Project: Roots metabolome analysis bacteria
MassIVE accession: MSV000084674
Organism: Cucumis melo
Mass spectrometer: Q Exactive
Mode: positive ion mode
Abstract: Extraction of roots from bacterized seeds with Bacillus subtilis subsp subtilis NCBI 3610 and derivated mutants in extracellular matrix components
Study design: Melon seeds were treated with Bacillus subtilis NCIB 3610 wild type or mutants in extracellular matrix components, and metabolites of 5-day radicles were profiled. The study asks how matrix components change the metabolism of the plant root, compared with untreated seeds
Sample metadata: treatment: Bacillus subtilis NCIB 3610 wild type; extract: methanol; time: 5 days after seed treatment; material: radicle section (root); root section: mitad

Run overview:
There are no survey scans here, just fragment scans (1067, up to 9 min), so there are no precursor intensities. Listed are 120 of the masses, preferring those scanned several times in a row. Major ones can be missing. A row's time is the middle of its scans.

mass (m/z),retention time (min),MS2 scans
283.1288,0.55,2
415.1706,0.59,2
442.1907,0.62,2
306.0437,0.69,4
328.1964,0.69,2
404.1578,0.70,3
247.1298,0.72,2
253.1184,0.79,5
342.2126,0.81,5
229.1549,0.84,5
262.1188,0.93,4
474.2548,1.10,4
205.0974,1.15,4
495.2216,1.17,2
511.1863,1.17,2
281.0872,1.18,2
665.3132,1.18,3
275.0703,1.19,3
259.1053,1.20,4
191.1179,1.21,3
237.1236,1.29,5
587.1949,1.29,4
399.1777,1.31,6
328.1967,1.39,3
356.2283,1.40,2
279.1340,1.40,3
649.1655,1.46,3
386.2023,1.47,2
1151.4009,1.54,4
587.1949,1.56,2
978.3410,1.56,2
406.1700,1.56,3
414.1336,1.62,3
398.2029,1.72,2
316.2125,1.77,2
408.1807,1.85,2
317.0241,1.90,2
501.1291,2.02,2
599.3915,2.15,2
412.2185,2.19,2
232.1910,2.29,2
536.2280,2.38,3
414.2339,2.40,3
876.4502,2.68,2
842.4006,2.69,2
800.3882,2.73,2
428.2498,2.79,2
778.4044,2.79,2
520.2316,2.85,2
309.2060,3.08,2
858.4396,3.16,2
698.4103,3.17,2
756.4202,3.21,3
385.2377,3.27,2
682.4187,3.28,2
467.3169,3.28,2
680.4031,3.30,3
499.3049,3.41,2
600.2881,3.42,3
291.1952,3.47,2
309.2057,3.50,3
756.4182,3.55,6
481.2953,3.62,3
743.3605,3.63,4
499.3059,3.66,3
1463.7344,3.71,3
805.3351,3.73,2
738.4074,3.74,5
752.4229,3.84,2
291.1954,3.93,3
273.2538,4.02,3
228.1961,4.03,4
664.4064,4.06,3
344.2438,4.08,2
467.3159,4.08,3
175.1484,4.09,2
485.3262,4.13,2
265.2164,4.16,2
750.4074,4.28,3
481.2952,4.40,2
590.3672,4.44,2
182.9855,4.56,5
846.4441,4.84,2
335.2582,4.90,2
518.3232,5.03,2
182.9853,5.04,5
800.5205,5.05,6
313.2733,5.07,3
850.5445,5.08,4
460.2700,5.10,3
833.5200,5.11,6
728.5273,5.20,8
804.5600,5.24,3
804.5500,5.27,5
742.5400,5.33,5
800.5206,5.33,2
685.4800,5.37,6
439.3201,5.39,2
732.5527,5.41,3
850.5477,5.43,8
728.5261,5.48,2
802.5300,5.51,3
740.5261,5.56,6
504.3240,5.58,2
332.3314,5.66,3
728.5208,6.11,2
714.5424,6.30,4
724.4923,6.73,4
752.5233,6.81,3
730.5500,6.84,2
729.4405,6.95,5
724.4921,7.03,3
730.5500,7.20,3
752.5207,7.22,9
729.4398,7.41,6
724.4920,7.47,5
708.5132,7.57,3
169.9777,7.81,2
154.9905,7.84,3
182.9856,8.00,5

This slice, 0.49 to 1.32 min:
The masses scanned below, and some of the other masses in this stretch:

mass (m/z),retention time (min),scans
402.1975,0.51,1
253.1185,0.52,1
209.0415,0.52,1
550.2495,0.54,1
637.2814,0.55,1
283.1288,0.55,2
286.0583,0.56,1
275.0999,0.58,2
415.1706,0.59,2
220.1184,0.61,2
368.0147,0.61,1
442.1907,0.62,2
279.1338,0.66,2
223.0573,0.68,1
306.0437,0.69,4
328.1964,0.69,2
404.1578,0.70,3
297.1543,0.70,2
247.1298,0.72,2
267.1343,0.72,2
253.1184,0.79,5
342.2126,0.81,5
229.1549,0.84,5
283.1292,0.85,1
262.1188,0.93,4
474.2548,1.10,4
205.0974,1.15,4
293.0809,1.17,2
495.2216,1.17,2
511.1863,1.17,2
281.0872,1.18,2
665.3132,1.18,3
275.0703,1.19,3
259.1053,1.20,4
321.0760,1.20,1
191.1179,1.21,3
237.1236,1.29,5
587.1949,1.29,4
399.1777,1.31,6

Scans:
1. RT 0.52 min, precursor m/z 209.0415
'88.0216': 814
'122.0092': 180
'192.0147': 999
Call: Likely 2-amino-3-(dimethylcarbamothioylsulfanyl)propanoic acid, CN(C)C(=S)SCC(N)C(=O)O (C6H12N2O2S2, [M+H]+). Estimated probability 0.75. Likely class: Carboxylic acids and derivatives.
Chance of each structure for C6H12N2O2S2 [M+H]+:
  2-amino-3-(dimethylcarbamothioylsulfanyl)propanoic acid, CN(C)C(=S)SCC(N)C(=O)O (75%)
  other (25%)
Peaks:
  m/z 88.0216 C3H6NS+
  m/z 122.0092 C3H8NS2+ (loss of C3H5NO2)
  m/z 192.0147 C6H10NO2S2+ (loss of NH3)

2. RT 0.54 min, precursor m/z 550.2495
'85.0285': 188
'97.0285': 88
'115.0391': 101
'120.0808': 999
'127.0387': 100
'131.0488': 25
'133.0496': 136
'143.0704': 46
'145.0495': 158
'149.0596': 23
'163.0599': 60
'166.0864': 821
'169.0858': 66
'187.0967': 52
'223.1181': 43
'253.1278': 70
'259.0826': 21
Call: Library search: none. Candidate ion formulas, none certain: C24H40NO13+ 0.90. Top candidate: [M+NH4]+ of C24H36O13. If C24H40NO13+: fragments: 253.1278 C10H21O7+, 223.1181 C9H19O6+, 187.0967 C9H15O4+, 169.0858 C9H13O3+, 166.0864 C9H12NO2+, 163.0599 C6H11O5+, 145.0495 C6H9O4+, 143.0704 C7H11O3+, 133.0496 C5H9O4+, 127.0387 C6H7O3+, 115.0391 C5H7O3+, 97.0285 C5H5O2+, 85.0285 C4H5O2+.

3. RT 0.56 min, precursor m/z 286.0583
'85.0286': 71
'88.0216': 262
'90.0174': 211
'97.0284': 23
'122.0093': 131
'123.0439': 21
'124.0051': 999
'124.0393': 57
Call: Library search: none. Formula: undetermined. Precursor loses C6H10O5 to 124.0051. Fragments with one fitting formula: 124.0393 C6H6NO2+, 85.0286 C4H5O2+.

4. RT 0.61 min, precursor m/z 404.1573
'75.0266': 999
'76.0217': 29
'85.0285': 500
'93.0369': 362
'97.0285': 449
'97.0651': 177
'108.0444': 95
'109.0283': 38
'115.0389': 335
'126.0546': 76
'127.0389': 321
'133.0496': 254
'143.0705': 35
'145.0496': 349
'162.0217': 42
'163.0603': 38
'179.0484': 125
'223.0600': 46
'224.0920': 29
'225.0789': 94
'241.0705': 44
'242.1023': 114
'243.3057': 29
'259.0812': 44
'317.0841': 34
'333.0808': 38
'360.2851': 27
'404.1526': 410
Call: Likely formula C14H26O10S ([M+NH4]+, ion C14H30NO10S+). Estimated probability 0.74.
Chance of each structure for C14H26O10S [M+NH4]+:
  CSCCOC1OC(COC2OCC(O)C(O)C2O)C(O)C(O)C1O (in silico) (13%)
  other (87%)
Peaks:
  m/z 75.0266 C3H7S+
  m/z 85.0285 C4H5O2+
  m/z 93.0369 C3H9OS+
  m/z 97.0285 C5H5O2+
  m/z 97.0651 C6H9O+
  m/z 115.0389 C5H7O3+
  m/z 127.0389 C6H7O3+
  m/z 133.0496 C5H9O4+
  m/z 145.0496 C6H9O4+
  m/z 162.0217 C5H8NO3S+
  m/z 179.0484 C13H7O+
  m/z 223.0600 C11H11O5+
  m/z 225.0789 C8H17O5S+
  m/z 241.0705 C11H13O6+
  m/z 242.1023 C11H16NO5+
  m/z 259.0812 C11H15O7+

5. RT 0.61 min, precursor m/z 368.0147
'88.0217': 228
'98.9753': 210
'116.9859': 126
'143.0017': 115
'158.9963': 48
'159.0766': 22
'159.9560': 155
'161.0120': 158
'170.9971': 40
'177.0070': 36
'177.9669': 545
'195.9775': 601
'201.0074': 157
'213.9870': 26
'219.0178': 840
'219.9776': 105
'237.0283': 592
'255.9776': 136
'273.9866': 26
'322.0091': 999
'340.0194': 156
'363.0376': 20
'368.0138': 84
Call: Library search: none. Formula: undetermined. Precursor loses CO to 340.0194, CH2O2 to 322.0091.

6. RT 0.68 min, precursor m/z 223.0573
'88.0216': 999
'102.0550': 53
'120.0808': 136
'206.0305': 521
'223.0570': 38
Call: Tentatively 2-amino-4-(dimethylcarbamothioylsulfanyl)butanoic acid, CN(C)C(=S)SCCC(N)C(=O)O (C7H14N2O2S2, [M+H]+). Estimated probability 0.54. Likely class: Carboxylic acids and derivatives.
Chance of each structure for C7H14N2O2S2 [M+H]+:
  2-amino-4-(dimethylcarbamothioylsulfanyl)butanoic acid, CN(C)C(=S)SCCC(N)C(=O)O (54%)
  other (46%)
Peaks:
  m/z 88.0216 C3H6NS+
  m/z 102.0550 C4H8NO2+
  m/z 206.0305 C7H12NO2S2+ (loss of NH3)
  m/z 223.0570 C7H15N2O2S2+ (precursor)

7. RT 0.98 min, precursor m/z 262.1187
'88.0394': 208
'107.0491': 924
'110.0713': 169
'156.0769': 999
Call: Likely formula C13H15N3O3 ([M+H]+, ion C13H16N3O3+). Estimated probability 0.99. Likely class: Carboxylic acids and derivatives.
Peaks:
  m/z 88.0394 C3H6NO2+
  m/z 107.0491 C7H7O+
  m/z 110.0713 C5H8N3+
  m/z 156.0769 C6H10N3O2+

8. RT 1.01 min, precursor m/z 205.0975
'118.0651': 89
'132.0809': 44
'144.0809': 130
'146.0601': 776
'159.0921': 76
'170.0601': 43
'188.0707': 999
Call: C11H12N2O2, seen as [M+H]+. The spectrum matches Tryptophan, OC(=O)C(N)Cc1c[nH]c2ccccc12 (MSI level 2). Ambiguous: O=C(O)CNCc1c[nH]c2ccccc12 fits too. (Organoheterocyclic compounds / Indoles and derivatives).
Peaks:
  m/z 118.0651 C8H8N+ (loss of C3H5NO2)
  m/z 132.0809 C9H10N+ (loss of C2H3NO2)
  m/z 144.0809 C10H10N+ (loss of CH3NO2)
  m/z 146.0601 C9H8NO+ (loss of C2H5NO)
  m/z 159.0921 C10H11N2+ (loss of CH2O2)
  m/z 170.0601 C11H8NO+ (loss of H2O + NH3)
  m/z 188.0707 C11H10NO2+ (loss of NH3)

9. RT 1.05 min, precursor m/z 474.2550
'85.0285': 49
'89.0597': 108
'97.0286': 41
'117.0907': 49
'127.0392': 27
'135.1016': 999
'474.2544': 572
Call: Tentative composition C19H40NO12+. Estimated probability 0.63.
Peaks:
  m/z 85.0285 C4H5O2+
  m/z 89.0597 C4H9O2+
  m/z 97.0286 C5H5O2+
  m/z 117.0907 C6H13O2+
  m/z 135.1016 C6H15O3+
  m/z 474.2544 C19H40NO12+ (precursor)

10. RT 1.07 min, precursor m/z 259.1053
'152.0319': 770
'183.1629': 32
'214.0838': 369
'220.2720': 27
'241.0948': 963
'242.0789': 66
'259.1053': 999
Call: Likely formula C12H16N2O3 ([M+Na]+, ion C12H16N2NaO3+). Estimated probability 0.99. Likely class: Carboxylic acids and derivatives.
Chance of each structure for C12H16N2O3 [M+Na]+:
  2-amino-5-(benzylamino)-5-oxopentanoic acid, NC(CCC(=O)NCc1ccccc1)C(=O)O (in silico) (13%)
  2-amino-5-(4-methylanilino)-5-oxopentanoic acid, Cc1ccc(NC(=O)CCC(N)C(=O)O)cc1 (12%)
  other (75%)
Peaks:
  m/z 152.0319 C5H7NNaO3+
  m/z 214.0838 C11H13NNaO2+ (loss of CH3NO)
  m/z 241.0948 C12H14N2NaO2+ (loss of H2O)
  m/z 242.0789 C12H13NNaO3+ (loss of NH3)
  m/z 259.1053 C12H16N2NaO3+ (precursor)

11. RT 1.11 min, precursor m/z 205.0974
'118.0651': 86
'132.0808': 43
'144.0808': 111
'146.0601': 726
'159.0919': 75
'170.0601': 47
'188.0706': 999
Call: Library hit: Tryptophan; C11H12N2O2; [M+H]+; NC(Cc1c[nH]c2ccccc12)C(=O)O. Alternative with the same formula: O=C(O)CNCc1c[nH]c2ccccc12. Compound class: Indoles and derivatives.
Peaks:
  m/z 118.0651 C8H8N+ (loss of C3H5NO2)
  m/z 132.0808 C9H10N+ (loss of C2H3NO2)
  m/z 144.0808 C10H10N+ (loss of CH3NO2)
  m/z 146.0601 C9H8NO+ (loss of C2H5NO)
  m/z 159.0919 C10H11N2+ (loss of CH2O2)
  m/z 170.0601 C11H8NO+ (loss of H2O + NH3)
  m/z 188.0706 C11H10NO2+ (loss of NH3)

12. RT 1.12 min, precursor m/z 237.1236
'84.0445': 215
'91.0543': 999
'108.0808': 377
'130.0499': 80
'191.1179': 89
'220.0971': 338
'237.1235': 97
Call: Ion formula C12H17N2O3+; adduct and structure open. Estimated probability 1.00. Likely class: Carboxylic acids and derivatives.
Peaks:
  m/z 84.0445 C4H6NO+
  m/z 91.0543 C7H7+
  m/z 108.0808 C7H10N+
  m/z 130.0499 C5H8NO3+
  m/z 191.1179 C11H15N2O+ (loss of CH2O2)
  m/z 220.0971 C12H14NO3+ (loss of NH3)
  m/z 237.1235 C12H17N2O3+ (precursor)

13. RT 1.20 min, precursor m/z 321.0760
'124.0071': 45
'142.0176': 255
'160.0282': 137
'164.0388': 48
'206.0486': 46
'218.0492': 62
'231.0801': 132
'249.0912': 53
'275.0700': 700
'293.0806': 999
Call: Tentative composition C19H13O5+. Estimated probability 0.64.
Peaks:
  m/z 231.0801 C17H11O+ (loss of C2H2O4)
  m/z 249.0912 C17H13O2+ (loss of C2O3)
  m/z 275.0700 C18H11O3+ (loss of CH2O2)
  m/z 293.0806 C18H13O4+ (loss of CO)

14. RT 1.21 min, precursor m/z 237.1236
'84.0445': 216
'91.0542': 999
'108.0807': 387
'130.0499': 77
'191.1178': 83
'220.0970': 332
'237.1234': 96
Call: Ion formula C12H17N2O3+; adduct and structure open. Estimated probability 1.00. Likely class: Carboxylic acids and derivatives.
Peaks:
  m/z 84.0445 C4H6NO+
  m/z 91.0542 C7H7+
  m/z 108.0807 C7H10N+
  m/z 130.0499 C5H8NO3+
  m/z 191.1178 C11H15N2O+ (loss of CH2O2)
  m/z 220.0970 C12H14NO3+ (loss of NH3)
  m/z 237.1234 C12H17N2O3+ (precursor)

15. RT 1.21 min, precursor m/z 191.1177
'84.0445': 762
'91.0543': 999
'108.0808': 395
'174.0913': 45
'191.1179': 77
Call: Likely formula C11H14N2O ([M+H]+, ion C11H15N2O+). Estimated probability 0.98.
Peaks:
  m/z 84.0445 C4H6NO+
  m/z 91.0543 C7H7+
  m/z 108.0808 C7H10N+ (loss of C4H5NO)
  m/z 174.0913 C11H12NO+ (loss of NH3)
  m/z 191.1179 C11H15N2O+ (precursor)

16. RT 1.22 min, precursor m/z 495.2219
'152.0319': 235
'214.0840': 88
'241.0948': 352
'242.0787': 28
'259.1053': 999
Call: Comes out with scan 10, and the two masses fit one molecule, C12H16N2O3, as [M+Na]+ there and [2M+Na]+ here. The ion is then C24H32N4NaO6+.
Peaks:
  m/z 152.0319 C5H7NNaO3+
  m/z 214.0840 C11H13NNaO2+
  m/z 241.0948 C12H14N2NaO2+
  m/z 259.1053 C12H16N2NaO3+

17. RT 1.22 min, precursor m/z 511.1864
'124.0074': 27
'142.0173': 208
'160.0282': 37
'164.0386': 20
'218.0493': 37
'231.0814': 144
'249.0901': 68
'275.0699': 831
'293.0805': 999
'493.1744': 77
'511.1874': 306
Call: Level 4: C23H23FN8O5 | [M+H]+.
Peaks:
  m/z 493.1744 C23H22FN8O4+ (loss of H2O)
  m/z 511.1874 C23H24FN8O5+ (precursor)

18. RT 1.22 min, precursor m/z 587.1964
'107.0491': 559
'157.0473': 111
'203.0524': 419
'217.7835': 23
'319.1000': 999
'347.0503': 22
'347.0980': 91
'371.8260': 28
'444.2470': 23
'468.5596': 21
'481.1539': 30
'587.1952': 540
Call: Likely formula C24H36O15 ([M+Na]+, ion C24H36NaO15+). Estimated probability 0.97. Likely class: Fatty Acyls.
Chance of each structure for C24H36O15 [M+Na]+:
  CC(C)(OC1OC(CO)C(O)C(O)C1O)C(O)C(=O)OCc1ccc(OC2OC(CO)C(O)C(O)C2O)cc1 (45%)
  CC(C)(O)C(OC1OC(CO)C(O)C(O)C1O)C(=O)OCc1ccc(OC2OC(CO)C(O)C(O)C2O)cc1 (in silico) (3%)
  other (52%)
Peaks:
  m/z 107.0491 C7H7O+
  m/z 157.0473 C5H10NaO4+
  m/z 203.0524 C6H12NaO6+
  m/z 319.1000 C11H20NaO9+
  m/z 347.0980 C14H19O10+
  m/z 587.1952 C24H36NaO15+ (precursor)

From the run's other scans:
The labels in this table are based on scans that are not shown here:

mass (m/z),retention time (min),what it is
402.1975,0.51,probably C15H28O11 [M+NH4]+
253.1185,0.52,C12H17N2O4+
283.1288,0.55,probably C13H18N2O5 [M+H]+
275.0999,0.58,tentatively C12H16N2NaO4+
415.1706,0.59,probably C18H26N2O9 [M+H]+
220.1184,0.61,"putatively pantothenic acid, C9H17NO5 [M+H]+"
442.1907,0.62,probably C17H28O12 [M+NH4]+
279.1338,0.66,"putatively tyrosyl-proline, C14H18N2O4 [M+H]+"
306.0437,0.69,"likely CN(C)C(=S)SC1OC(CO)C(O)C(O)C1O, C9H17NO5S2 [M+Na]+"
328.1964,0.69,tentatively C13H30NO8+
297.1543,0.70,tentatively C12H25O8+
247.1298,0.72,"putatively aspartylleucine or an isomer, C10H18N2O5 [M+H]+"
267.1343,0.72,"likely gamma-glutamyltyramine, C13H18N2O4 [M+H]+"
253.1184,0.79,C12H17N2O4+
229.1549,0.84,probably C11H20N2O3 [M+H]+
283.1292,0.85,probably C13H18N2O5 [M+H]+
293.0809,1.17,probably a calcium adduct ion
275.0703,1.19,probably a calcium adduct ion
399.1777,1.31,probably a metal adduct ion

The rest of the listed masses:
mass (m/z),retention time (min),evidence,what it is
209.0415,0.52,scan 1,"likely 2-amino-3-(dimethylcarbamothioylsulfanyl)propanoic acid, C6H12N2O2S2 [M+H]+"
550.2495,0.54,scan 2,unlabelled
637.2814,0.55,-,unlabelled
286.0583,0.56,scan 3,unlabelled
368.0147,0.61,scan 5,unlabelled
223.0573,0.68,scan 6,"tentatively 2-amino-4-(dimethylcarbamothioylsulfanyl)butanoic acid, C7H14N2O2S2 [M+H]+"
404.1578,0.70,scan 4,probably C14H26O10S [M+NH4]+
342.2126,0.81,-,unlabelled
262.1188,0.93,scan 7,probably C13H15N3O3 [M+H]+
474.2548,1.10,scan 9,tentatively C19H40NO12+
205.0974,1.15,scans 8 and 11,"putatively Tryptophan or an isomer, C11H12N2O2 [M+H]+"
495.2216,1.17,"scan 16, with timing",probably [2M+Na]+ of the molecule that gives 259.1053 (C12H16N2O3)
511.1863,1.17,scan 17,probably C23H23FN8O5 [M+H]+
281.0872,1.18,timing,probably [M+2Na-H]+ of the molecule that gives 259.1053 (C12H16N2O3)
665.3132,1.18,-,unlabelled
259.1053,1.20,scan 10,probably C12H16N2O3 [M+Na]+
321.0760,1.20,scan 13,tentatively C19H13O5+
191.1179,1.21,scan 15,probably C11H14N2O [M+H]+
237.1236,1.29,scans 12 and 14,C12H17N2O3+
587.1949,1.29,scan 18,probably C24H36O15 [M+Na]+

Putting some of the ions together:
- At 1.20 min, 3 masses probably come from one molecule, C12H16N2O3: 259.1053 [M+Na]+, 281.0872 [M+2Na-H]+ and 495.2216 [2M+Na]+.